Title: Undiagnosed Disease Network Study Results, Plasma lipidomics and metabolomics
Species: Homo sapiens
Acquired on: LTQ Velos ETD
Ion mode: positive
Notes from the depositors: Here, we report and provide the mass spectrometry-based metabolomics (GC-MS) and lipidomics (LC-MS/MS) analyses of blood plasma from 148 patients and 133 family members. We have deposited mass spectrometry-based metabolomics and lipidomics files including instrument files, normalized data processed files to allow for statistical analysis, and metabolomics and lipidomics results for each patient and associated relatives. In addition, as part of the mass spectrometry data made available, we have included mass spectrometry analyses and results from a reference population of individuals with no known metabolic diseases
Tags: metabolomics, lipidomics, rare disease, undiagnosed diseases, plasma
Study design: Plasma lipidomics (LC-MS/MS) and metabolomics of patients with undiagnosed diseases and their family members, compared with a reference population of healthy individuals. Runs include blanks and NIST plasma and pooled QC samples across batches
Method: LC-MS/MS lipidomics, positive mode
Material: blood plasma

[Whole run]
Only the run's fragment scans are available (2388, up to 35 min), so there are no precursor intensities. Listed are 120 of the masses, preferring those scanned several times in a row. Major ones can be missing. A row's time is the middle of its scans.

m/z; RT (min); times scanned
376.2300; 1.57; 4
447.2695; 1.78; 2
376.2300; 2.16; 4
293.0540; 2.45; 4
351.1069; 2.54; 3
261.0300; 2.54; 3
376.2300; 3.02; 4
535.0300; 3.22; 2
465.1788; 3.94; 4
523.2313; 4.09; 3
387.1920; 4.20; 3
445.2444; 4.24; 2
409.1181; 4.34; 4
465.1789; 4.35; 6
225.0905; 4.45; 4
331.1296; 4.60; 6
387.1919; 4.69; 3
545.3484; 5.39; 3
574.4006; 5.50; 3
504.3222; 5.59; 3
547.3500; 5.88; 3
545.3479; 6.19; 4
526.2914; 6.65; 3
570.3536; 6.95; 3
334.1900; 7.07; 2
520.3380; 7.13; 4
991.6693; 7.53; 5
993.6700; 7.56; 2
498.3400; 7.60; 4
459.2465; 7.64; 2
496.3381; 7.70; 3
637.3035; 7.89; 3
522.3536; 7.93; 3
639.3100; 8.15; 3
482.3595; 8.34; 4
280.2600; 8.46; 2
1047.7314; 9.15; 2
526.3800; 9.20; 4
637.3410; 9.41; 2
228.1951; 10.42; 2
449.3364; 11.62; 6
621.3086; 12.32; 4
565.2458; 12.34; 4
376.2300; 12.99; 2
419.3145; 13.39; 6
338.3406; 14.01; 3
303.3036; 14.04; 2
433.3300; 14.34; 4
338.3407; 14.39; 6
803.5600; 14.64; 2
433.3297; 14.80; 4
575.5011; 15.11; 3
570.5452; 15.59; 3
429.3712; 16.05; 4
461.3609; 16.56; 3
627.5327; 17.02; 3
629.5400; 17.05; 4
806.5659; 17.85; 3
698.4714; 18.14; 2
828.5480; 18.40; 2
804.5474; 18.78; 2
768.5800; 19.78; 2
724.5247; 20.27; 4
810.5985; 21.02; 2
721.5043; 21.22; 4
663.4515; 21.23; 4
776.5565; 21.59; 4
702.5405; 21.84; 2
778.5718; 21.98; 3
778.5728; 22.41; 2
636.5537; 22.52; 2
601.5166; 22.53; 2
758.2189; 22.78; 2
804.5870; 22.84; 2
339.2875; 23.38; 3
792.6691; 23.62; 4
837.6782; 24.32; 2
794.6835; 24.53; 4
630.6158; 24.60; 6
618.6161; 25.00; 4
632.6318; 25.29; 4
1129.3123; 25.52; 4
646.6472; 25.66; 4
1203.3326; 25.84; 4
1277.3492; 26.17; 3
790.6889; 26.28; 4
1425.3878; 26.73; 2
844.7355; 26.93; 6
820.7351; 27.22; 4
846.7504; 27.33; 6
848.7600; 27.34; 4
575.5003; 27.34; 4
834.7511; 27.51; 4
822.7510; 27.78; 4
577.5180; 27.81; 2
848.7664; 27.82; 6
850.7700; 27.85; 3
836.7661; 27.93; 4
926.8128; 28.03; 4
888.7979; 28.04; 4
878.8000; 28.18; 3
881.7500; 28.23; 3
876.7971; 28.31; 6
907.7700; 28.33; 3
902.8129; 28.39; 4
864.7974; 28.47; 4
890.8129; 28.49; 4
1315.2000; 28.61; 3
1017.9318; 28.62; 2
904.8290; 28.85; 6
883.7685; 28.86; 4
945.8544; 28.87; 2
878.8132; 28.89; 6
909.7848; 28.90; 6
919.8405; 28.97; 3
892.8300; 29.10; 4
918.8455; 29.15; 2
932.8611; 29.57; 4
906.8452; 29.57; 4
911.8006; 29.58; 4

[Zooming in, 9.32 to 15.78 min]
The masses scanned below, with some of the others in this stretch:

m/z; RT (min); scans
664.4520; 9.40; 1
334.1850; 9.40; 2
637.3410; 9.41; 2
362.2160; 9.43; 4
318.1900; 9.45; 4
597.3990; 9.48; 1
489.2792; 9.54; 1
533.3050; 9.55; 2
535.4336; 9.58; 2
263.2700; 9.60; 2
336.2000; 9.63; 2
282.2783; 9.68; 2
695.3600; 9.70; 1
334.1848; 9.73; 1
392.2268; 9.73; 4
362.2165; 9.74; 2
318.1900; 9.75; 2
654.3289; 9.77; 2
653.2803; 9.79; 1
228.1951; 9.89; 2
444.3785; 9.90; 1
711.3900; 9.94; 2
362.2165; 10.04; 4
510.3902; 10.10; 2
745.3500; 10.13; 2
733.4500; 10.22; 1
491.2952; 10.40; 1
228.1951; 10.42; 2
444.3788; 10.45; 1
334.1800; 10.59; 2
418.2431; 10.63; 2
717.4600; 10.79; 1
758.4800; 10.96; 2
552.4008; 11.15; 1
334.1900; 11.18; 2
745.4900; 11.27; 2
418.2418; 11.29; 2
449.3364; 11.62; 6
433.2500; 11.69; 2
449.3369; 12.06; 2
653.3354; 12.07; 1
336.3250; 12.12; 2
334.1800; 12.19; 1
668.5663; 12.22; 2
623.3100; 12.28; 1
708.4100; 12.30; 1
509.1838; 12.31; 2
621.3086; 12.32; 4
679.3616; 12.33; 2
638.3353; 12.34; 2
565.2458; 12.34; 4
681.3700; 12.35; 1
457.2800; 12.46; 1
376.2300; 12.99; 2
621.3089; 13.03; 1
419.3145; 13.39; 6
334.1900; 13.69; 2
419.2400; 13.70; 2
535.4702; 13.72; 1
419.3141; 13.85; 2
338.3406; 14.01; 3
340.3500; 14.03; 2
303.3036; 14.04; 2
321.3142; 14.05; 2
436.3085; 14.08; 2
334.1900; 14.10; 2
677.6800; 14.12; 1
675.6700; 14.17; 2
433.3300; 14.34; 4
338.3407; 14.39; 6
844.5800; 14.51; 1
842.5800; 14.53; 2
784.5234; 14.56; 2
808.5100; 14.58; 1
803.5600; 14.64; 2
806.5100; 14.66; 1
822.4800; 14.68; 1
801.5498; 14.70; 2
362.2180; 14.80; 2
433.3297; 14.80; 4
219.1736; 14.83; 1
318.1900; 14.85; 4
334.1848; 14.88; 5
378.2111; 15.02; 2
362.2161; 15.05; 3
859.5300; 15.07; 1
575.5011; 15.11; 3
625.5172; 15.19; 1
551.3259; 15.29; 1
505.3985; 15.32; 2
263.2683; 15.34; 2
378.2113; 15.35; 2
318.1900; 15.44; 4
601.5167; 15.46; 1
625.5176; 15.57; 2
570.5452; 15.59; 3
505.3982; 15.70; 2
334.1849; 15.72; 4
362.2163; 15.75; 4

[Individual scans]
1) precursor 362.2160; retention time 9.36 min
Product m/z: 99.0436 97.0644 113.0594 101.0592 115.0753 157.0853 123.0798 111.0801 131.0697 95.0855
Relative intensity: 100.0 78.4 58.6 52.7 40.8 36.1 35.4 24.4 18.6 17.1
C17H32NO7+; most likely C17H28O7 as [M+NH4]+. No structure assigned. Estimated probability 0.78.
Fragment ions:
  95.0855: C7H11+
  97.0644: C6H9O+
  99.0436: C5H7O2+
  101.0592: C5H9O2+
  111.0801: C7H11O+
  113.0594: C6H9O2+
  115.0753: C6H11O2+
  123.0798: C8H11O+
  131.0697: C6H11O3+
  157.0853: C8H13O3+

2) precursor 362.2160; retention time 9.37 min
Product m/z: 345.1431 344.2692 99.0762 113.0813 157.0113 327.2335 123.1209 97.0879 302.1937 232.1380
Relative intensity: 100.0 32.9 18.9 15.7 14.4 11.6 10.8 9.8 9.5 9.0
The ion is C17H32NO7+. A better scan would help confirm this.

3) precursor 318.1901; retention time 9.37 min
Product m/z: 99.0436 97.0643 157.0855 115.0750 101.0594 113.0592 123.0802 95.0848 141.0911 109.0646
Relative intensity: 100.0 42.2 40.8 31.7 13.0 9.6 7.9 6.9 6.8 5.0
The ion is C15H28NO6+. Estimated probability 0.99.
Fragment ions:
  95.0848: C7H11+
  97.0643: C6H9O+
  99.0436: C5H7O2+
  101.0594: C5H9O2+
  109.0646: C7H9O+
  113.0592: C6H9O2+
  115.0750: C6H11O2+
  123.0802: C8H11O+
  141.0911: C8H13O2+
  157.0855: C8H13O3+

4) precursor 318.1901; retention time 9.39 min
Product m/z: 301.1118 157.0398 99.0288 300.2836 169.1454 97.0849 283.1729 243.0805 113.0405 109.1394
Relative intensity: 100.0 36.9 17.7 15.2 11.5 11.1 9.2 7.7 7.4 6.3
The ion is C15H28NO6+. A better scan would help confirm this. Some main peaks are unassigned, so the spectrum may be mixed.

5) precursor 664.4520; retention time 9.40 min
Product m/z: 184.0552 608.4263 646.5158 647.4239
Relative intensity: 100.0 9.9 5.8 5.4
Tentative composition C34H67NO9P+. A better scan would help confirm this. Some main peaks are unassigned, so the spectrum may be mixed.

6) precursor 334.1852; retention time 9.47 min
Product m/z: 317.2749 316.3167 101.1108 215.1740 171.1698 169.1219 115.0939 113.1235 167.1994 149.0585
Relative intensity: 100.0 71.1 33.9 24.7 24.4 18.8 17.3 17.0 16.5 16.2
Small ions: 169.1219 C10H17O2+.

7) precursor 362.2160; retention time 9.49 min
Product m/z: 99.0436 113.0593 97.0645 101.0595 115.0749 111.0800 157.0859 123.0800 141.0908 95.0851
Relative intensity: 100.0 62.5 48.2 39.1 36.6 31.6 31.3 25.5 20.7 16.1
C17H32NO7+; most likely C17H28O7 as [M+NH4]+. No structure assigned. Estimated probability 0.79.
Fragment ions:
  95.0851: C7H11+
  97.0645: C6H9O+
  99.0436: C5H7O2+
  101.0595: C5H9O2+
  111.0800: C7H11O+
  113.0593: C6H9O2+
  115.0749: C6H11O2+
  123.0800: C8H11O+
  141.0908: C8H13O2+
  157.0859: C8H13O3+

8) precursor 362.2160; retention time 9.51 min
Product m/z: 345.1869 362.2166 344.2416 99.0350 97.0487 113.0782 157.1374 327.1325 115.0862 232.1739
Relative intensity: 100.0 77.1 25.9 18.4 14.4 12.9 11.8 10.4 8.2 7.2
The ion is C17H32NO7+. A better scan would help confirm this.

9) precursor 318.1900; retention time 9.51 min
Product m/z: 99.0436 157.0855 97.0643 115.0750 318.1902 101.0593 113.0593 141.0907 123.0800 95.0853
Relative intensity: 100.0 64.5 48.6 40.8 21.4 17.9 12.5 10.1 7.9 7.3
The ion is C15H28NO6+. Estimated probability 0.99.
Fragment ions:
  95.0853: C7H11+
  97.0643: C6H9O+
  99.0436: C5H7O2+
  101.0593: C5H9O2+
  113.0593: C6H9O2+
  115.0750: C6H11O2+
  123.0800: C8H11O+
  141.0907: C8H13O2+
  157.0855: C8H13O3+
  318.1902: C15H28NO6+ precursor

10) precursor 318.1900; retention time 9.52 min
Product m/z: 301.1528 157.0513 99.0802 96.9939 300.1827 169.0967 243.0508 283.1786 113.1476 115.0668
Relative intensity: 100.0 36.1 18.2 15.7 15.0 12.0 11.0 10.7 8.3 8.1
The ion is C15H28NO6+. A better scan would help confirm this.

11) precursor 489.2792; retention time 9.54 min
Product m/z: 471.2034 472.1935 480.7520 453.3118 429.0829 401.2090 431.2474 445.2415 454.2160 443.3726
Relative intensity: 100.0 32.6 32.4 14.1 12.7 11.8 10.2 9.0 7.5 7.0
Tentative composition C26H42NaO7+. A better scan would help confirm this.

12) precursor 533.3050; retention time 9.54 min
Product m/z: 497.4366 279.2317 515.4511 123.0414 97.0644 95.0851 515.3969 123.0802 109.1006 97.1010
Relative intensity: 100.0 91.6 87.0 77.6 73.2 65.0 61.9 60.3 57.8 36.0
Small ions: 123.0802 C8H11O+, 109.1006 C8H13+, 97.1010 C7H13+, 97.0644 C6H9O+, 95.0851 C7H11+.

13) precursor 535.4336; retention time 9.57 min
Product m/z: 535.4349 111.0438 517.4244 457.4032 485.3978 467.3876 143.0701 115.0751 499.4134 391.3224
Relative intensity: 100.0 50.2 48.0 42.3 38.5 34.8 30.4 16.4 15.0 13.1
Tentative composition C33H59O5+. Estimated probability 0.75.
Fragment ions:
  111.0438: C6H7O2+
  115.0751: C6H11O2+
  143.0701: C7H11O3+
  457.4032: C31H53O2+ loss of C2H6O3
  467.3876: C32H51O2+
  485.3978: C32H53O3+
  499.4134: C33H55O3+ loss of 2 H2O
  517.4244: C33H57O4+ loss of H2O
  535.4349: C33H59O5+ precursor

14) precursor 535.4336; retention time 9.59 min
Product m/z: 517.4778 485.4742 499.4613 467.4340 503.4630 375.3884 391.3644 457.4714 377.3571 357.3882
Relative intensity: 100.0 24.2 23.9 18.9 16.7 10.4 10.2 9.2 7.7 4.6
Tentative composition C33H59O5+. A better scan would help confirm this. Some main peaks are unassigned, so the spectrum may be mixed.

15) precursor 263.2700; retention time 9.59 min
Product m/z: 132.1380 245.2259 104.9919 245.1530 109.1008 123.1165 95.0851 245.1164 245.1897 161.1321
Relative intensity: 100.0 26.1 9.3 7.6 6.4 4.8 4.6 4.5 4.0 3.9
The ion at 132.1380 would be the monomer if this is a proton-bound dimer. Small ions: 132.1380 C7H18NO+.

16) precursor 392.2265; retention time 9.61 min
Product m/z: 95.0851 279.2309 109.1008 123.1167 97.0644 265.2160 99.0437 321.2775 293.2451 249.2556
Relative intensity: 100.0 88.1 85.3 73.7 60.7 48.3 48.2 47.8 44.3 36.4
Tentative composition C18H34NO8+. This spectrum alone may not be enough to confirm it. Estimated probability 0.57.
Fragment ions:
  95.0851: C7H11+
  97.0644: C6H9O+
  99.0437: C5H7O2+
  109.1008: C8H13+
  123.1167: C9H15+
  265.2160: C17H29O2+

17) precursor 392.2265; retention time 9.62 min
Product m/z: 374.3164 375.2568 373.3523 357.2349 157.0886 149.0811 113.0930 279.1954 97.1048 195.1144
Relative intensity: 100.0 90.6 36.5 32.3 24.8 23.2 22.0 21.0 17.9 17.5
No confident match or formula.

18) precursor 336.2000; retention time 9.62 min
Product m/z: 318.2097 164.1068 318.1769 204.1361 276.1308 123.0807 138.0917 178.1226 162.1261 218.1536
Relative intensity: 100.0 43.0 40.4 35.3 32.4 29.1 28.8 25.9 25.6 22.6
Small ions: 164.1068 C10H14NO+, 123.0807 C8H11O+.

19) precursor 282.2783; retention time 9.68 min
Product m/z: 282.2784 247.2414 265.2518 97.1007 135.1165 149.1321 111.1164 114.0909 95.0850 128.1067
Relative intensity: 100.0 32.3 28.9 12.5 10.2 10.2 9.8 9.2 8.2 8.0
A weak lead: FA 18:1 amide, C18H35NO, [M+H]+. Estimated probability 0.50.
Fragment ions:
  95.0850: C7H11+
  97.1007: C7H13+
  111.1164: C8H15+
  114.0909: C6H12NO+
  128.1067: C7H14NO+
  135.1165: C10H15+
  149.1321: C11H17+
  247.2414: C18H31+ loss of H2O + NH3
  265.2518: C18H33O+ loss of NH3
  282.2784: C18H36NO+ precursor

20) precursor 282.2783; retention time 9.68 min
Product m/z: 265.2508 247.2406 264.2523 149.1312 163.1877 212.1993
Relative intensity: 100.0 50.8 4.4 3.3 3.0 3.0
The ion is C18H36NO+. A better scan would help confirm this. Estimated probability 0.96.
Fragment ions:
  247.2406: C18H31+ loss of H2O + NH3
  265.2508: C18H33O+ loss of NH3

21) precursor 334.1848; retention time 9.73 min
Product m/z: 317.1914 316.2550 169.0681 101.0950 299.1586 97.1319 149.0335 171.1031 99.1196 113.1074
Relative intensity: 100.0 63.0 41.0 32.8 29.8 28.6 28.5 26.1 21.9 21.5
Small ions: 113.1074 C6H13N2+.

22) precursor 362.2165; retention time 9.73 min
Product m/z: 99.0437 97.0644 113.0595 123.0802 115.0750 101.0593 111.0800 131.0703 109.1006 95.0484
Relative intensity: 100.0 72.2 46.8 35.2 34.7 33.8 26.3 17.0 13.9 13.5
C17H32NO7+; most likely C17H28O7 as [M+NH4]+. No structure assigned. Estimated probability 0.77.
Fragment ions:
  95.0484: C6H7O+
  97.0644: C6H9O+
  99.0437: C5H7O2+
  101.0593: C5H9O2+
  109.1006: C8H13+
  111.0800: C7H11O+
  113.0595: C6H9O2+
  115.0750: C6H11O2+
  123.0802: C8H11O+
  131.0703: C6H11O3+

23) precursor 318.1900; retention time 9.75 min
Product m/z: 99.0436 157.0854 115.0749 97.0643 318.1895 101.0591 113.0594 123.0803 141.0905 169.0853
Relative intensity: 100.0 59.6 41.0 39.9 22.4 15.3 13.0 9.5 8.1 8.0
The ion is C15H28NO6+. Estimated probability 0.99.
Fragment ions:
  97.0643: C6H9O+
  99.0436: C5H7O2+
  101.0591: C5H9O2+
  113.0594: C6H9O2+
  115.0749: C6H11O2+
  123.0803: C8H11O+
  141.0905: C8H13O2+
  157.0854: C8H13O3+
  169.0853: C9H13O3+
  318.1895: C15H28NO6+ precursor

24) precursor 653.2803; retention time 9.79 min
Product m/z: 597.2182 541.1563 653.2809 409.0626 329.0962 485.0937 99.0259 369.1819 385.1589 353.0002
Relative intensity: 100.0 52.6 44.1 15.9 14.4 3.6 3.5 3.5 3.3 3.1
Losses from the precursor: C4H8 to 597.2182. Ranked ion formulas (unconfirmed): C36H42N2NaO8+ 0.24.

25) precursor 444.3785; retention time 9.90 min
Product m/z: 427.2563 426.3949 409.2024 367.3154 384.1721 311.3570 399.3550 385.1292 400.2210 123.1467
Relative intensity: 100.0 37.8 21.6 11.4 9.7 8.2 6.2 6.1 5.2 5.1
Tentative composition C24H50N3O4+. A better scan would help confirm this. Some main peaks are unassigned, so the spectrum may be mixed.

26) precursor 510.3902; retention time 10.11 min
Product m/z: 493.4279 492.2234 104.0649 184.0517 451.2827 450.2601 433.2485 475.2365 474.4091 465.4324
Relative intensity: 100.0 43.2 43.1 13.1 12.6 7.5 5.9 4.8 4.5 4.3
Tentative composition C26H57NO6P+.

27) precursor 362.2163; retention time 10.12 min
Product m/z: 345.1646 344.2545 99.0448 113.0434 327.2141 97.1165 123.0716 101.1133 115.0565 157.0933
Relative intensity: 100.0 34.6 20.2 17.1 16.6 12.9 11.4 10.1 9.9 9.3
The ion is C17H32NO7+. A better scan would help confirm this.

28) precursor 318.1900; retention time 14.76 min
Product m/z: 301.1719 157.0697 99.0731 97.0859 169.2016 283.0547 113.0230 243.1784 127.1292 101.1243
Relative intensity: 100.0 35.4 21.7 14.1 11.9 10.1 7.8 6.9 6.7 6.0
The ion is C15H28NO6+. A better scan would help confirm this. Some main peaks are unassigned, so the spectrum may be mixed.

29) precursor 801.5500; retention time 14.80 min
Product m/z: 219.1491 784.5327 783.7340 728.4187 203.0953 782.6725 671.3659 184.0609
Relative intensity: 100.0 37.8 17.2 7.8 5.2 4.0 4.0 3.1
[M+NH4]+ of C48H69N3O6; a weak lead is Irganox 3114, CC(C)(C)c1cc(Cn2c(=O)n(Cc3cc(C(C)(C)C)c(O)c(C(C)(C)C)c3)c(=O)n(Cc3cc(C(C)(C)C)c(O)c(C(C)(C)C)c3)c2=O)cc(C(C)(C)C)c1O or something close to it. A better scan would help confirm this. Estimated probability 0.66.
Possible structures for C48H69N3O6 [M+NH4]+ (probability):
  Irganox 3114, CC(C)(C)c1cc(Cn2c(=O)n(Cc3cc(C(C)(C)C)c(O)c(C(C)(C)C)c3)c(=O)n(Cc3cc(C(C)(C)C)c(O)c(C(C)(C)C)c3)c2=O)cc(C(C)(C)C)c1O (31%)
  not listed (69%)
Fragment ions:
  219.1491: C13H19N2O+

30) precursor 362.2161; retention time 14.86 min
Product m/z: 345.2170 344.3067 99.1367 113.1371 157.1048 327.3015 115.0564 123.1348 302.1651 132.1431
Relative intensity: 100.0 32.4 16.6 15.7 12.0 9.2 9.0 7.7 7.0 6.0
The ion is C17H32NO7+. A better scan would help confirm this.

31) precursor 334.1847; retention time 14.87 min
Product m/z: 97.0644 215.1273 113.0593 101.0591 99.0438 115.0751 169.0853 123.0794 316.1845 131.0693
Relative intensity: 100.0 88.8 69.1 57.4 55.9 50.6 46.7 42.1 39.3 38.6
Tentative composition C15H28NO7+. This spectrum alone may not be enough to confirm it. Estimated probability 0.81.
Fragment ions:
  97.0644: C6H9O+
  99.0438: C5H7O2+
  101.0591: C5H9O2+
  113.0593: C6H9O2+
  115.0751: C6H11O2+
  123.0794: C8H11O+
  131.0693: C6H11O3+
  169.0853: C9H13O3+
  215.1273: C11H19O4+

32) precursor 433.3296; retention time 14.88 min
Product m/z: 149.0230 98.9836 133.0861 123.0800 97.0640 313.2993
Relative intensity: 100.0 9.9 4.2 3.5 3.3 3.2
Tentative composition C27H45O4+. Estimated probability 0.87.
Fragment ions:
  149.0230: C8H5O3+

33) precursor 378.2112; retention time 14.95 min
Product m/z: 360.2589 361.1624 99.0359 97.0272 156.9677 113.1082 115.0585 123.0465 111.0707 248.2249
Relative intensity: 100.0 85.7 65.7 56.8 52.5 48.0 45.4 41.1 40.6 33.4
No confident match or formula.

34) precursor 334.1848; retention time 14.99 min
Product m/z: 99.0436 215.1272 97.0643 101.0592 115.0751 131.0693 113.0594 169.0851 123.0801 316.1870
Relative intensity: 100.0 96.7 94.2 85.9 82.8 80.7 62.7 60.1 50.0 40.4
Tentative composition C15H28NO7+. This spectrum alone may not be enough to confirm it. Estimated probability 0.81.
Fragment ions:
  97.0643: C6H9O+
  99.0436: C5H7O2+
  101.0592: C5H9O2+
  113.0594: C6H9O2+
  115.0751: C6H11O2+
  123.0801: C8H11O+
  131.0693: C6H11O3+
  169.0851: C9H13O3+
  215.1272: C11H19O4+

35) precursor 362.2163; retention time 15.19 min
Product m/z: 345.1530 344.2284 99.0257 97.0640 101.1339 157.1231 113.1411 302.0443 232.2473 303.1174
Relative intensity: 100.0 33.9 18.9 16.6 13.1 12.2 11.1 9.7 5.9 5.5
The ion is C17H32NO7+. A better scan would help confirm this.

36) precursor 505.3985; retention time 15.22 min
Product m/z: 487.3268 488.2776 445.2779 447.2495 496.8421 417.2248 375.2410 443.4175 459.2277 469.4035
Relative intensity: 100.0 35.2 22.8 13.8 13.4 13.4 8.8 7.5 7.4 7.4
Tentative composition C30H53N2O4+. A better scan would help confirm this.

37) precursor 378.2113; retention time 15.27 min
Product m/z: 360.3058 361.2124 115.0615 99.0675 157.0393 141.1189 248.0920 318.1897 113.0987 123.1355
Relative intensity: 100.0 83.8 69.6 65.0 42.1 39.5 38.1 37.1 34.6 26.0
Losses from the precursor: C2H4O2 to 318.1897.

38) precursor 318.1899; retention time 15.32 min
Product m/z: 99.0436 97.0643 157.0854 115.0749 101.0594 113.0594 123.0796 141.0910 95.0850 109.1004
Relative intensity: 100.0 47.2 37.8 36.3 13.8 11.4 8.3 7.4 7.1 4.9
C15H28NO6+; most likely C15H24O6 as [M+NH4]+. No structure assigned. Estimated probability 0.88.
Possible structures for C15H24O6 [M+NH4]+ (probability):
  CC=COC1C(C2COC(C)(C)O2)OC2OC(C)(C)OC21 (11%)
  not listed (89%)
Fragment ions:
  95.0850: C7H11+
  97.0643: C6H9O+
  99.0436: C5H7O2+
  101.0594: C5H9O2+
  109.1004: C8H13+
  113.0594: C6H9O2+
  115.0749: C6H11O2+
  123.0796: C8H11O+
  141.0910: C8H13O2+
  157.0854: C8H13O3+

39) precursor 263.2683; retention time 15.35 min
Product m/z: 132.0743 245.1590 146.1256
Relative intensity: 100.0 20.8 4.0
Tentative composition C14H35N2O2+. A better scan would help confirm this. Some main peaks are unassigned, so the spectrum may be mixed.

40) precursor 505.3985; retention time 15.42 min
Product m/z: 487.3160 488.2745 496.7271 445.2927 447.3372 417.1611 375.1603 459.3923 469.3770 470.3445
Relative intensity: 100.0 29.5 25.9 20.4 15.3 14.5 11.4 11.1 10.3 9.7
Tentative composition C30H53N2O4+. A better scan would help confirm this.

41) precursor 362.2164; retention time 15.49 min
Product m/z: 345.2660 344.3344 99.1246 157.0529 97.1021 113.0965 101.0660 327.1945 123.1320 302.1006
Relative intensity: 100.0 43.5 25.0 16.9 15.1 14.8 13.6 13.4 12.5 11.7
The ion is C17H32NO7+. A better scan would help confirm this.

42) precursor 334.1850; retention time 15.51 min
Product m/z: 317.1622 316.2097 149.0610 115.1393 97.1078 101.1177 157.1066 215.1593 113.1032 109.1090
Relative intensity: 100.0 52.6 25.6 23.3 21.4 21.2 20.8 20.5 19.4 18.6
Tentative composition C15H28NO7+. A better scan would help confirm this.

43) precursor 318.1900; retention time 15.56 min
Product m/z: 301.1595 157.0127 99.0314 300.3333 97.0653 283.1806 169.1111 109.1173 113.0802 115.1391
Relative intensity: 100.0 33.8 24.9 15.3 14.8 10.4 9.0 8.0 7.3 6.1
The ion is C15H28NO6+. A better scan would help confirm this.

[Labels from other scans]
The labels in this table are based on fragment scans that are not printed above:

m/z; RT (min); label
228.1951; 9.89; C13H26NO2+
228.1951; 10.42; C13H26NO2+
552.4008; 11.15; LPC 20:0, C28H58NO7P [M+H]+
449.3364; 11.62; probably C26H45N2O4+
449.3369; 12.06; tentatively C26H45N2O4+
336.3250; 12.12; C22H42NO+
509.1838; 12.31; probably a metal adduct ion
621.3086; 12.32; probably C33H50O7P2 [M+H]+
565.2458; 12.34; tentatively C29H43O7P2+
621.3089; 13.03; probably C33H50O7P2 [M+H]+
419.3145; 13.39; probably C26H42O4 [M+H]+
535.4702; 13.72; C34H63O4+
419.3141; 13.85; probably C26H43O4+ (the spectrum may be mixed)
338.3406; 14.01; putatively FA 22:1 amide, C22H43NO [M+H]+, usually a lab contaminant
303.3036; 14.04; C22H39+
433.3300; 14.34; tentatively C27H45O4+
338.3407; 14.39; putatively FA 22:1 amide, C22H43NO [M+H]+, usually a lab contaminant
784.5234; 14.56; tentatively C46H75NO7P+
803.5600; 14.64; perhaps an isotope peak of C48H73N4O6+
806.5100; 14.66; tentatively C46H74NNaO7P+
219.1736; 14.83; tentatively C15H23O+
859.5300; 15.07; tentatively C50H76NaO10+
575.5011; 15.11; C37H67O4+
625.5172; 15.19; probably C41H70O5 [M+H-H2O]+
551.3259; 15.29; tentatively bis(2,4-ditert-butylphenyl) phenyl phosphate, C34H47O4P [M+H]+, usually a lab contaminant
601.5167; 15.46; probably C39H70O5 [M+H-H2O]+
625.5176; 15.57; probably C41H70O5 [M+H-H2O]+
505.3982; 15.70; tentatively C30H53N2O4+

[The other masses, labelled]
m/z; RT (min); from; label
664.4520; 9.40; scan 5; tentatively C34H67NO9P+ (the spectrum may be mixed)
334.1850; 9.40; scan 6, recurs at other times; unknown (perhaps background, or a peak's tail)
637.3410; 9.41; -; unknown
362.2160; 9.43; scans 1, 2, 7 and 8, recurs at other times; probably C17H28O7 [M+NH4]+ (perhaps background, or a peak's tail)
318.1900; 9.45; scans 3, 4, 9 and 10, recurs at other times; C15H28NO6+ (perhaps background, or a peak's tail)
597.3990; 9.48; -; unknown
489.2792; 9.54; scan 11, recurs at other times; tentatively C26H42NaO7+ (perhaps background, or a peak's tail)
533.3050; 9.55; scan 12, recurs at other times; unknown (perhaps background, or a peak's tail)
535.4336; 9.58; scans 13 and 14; tentatively C33H59O5+
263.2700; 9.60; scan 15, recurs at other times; unknown (perhaps background, or a peak's tail)
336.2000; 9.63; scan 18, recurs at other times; unknown (perhaps background, or a peak's tail)
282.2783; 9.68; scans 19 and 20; tentatively FA 18:1 amide, C18H35NO [M+H]+, usually a lab contaminant
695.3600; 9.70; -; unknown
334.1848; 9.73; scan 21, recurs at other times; unknown (perhaps background, or a peak's tail)
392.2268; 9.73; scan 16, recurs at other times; tentatively C18H34NO8+ (perhaps background, or a peak's tail)
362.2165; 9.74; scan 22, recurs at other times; probably C17H28O7 [M+NH4]+ (perhaps background, or a peak's tail)
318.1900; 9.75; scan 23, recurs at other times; C15H28NO6+ (perhaps background, or a peak's tail)
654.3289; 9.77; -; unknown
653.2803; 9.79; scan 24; unknown
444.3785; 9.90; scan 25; tentatively C24H50N3O4+ (the spectrum may be mixed)
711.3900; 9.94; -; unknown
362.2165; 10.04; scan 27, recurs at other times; probably C17H32NO7+ (perhaps background, or a peak's tail)
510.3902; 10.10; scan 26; tentatively C26H57NO6P+
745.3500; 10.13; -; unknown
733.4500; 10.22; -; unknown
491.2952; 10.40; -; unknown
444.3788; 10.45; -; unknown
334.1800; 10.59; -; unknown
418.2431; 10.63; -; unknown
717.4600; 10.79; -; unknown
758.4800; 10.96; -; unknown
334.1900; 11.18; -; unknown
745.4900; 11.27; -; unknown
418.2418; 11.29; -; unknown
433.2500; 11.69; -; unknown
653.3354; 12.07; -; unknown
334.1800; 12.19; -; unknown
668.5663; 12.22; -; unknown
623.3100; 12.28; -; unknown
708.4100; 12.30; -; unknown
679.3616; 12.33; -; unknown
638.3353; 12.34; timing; probably [M+NH4]+ of the molecule that gives 621.3086 (C33H50O7P2)
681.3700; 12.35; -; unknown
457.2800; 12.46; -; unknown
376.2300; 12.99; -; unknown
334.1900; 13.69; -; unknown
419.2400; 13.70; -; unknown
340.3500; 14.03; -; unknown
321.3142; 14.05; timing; probably [M+H-NH3]+ of the molecule that gives 338.3406 (putatively FA 22:1 amide), usually a lab contaminant
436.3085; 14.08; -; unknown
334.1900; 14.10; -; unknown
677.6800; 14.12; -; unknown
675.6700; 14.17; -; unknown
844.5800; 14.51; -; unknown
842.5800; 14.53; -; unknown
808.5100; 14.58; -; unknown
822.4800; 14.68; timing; probably [M+K]+ of the molecule that gives 801.5498 (tentatively Irganox 3114 or an isomer), usually a lab contaminant
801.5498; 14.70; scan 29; tentatively Irganox 3114 or an isomer, C48H69N3O6 [M+NH4]+, usually a lab contaminant
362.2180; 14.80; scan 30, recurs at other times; probably C17H32NO7+ (perhaps background, or a peak's tail)
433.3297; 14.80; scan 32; tentatively C27H45O4+
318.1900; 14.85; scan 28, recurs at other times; probably C15H28NO6+ (the spectrum may be mixed) (perhaps background, or a peak's tail)
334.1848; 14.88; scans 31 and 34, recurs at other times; tentatively C15H28NO7+ (perhaps background, or a peak's tail)
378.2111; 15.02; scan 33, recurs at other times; unknown (perhaps background, or a peak's tail)
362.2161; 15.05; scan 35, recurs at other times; probably C17H32NO7+ (perhaps background, or a peak's tail)
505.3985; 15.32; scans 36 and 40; tentatively C30H53N2O4+
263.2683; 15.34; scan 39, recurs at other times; tentatively C14H35N2O2+ (the spectrum may be mixed) (perhaps background, or a peak's tail)
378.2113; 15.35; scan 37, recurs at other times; unknown (perhaps background, or a peak's tail)
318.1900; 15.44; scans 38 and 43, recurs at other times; probably C15H24O6 [M+NH4]+ (perhaps background, or a peak's tail)
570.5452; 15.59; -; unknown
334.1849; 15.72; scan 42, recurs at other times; tentatively C15H28NO7+ (perhaps background, or a peak's tail)
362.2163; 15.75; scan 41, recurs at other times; probably C17H32NO7+ (perhaps background, or a peak's tail)

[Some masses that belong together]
- At 12.32 min, 2 masses probably come from one molecule, C33H50O7P2: 621.3086 [M+H]+ and 638.3353 [M+NH4]+.
- At 14.01 min, 2 masses probably come from one molecule, putatively FA 22:1 amide (C22H43NO), usually a lab contaminant: 338.3406 [M+H]+ and 321.3142 [M+H-NH3]+.
- At 14.70 min, 2 masses probably come from one molecule, tentatively Irganox 3114 or an isomer (C48H69N3O6), usually a lab contaminant: 801.5498 [M+NH4]+ and 822.4800 [M+K]+.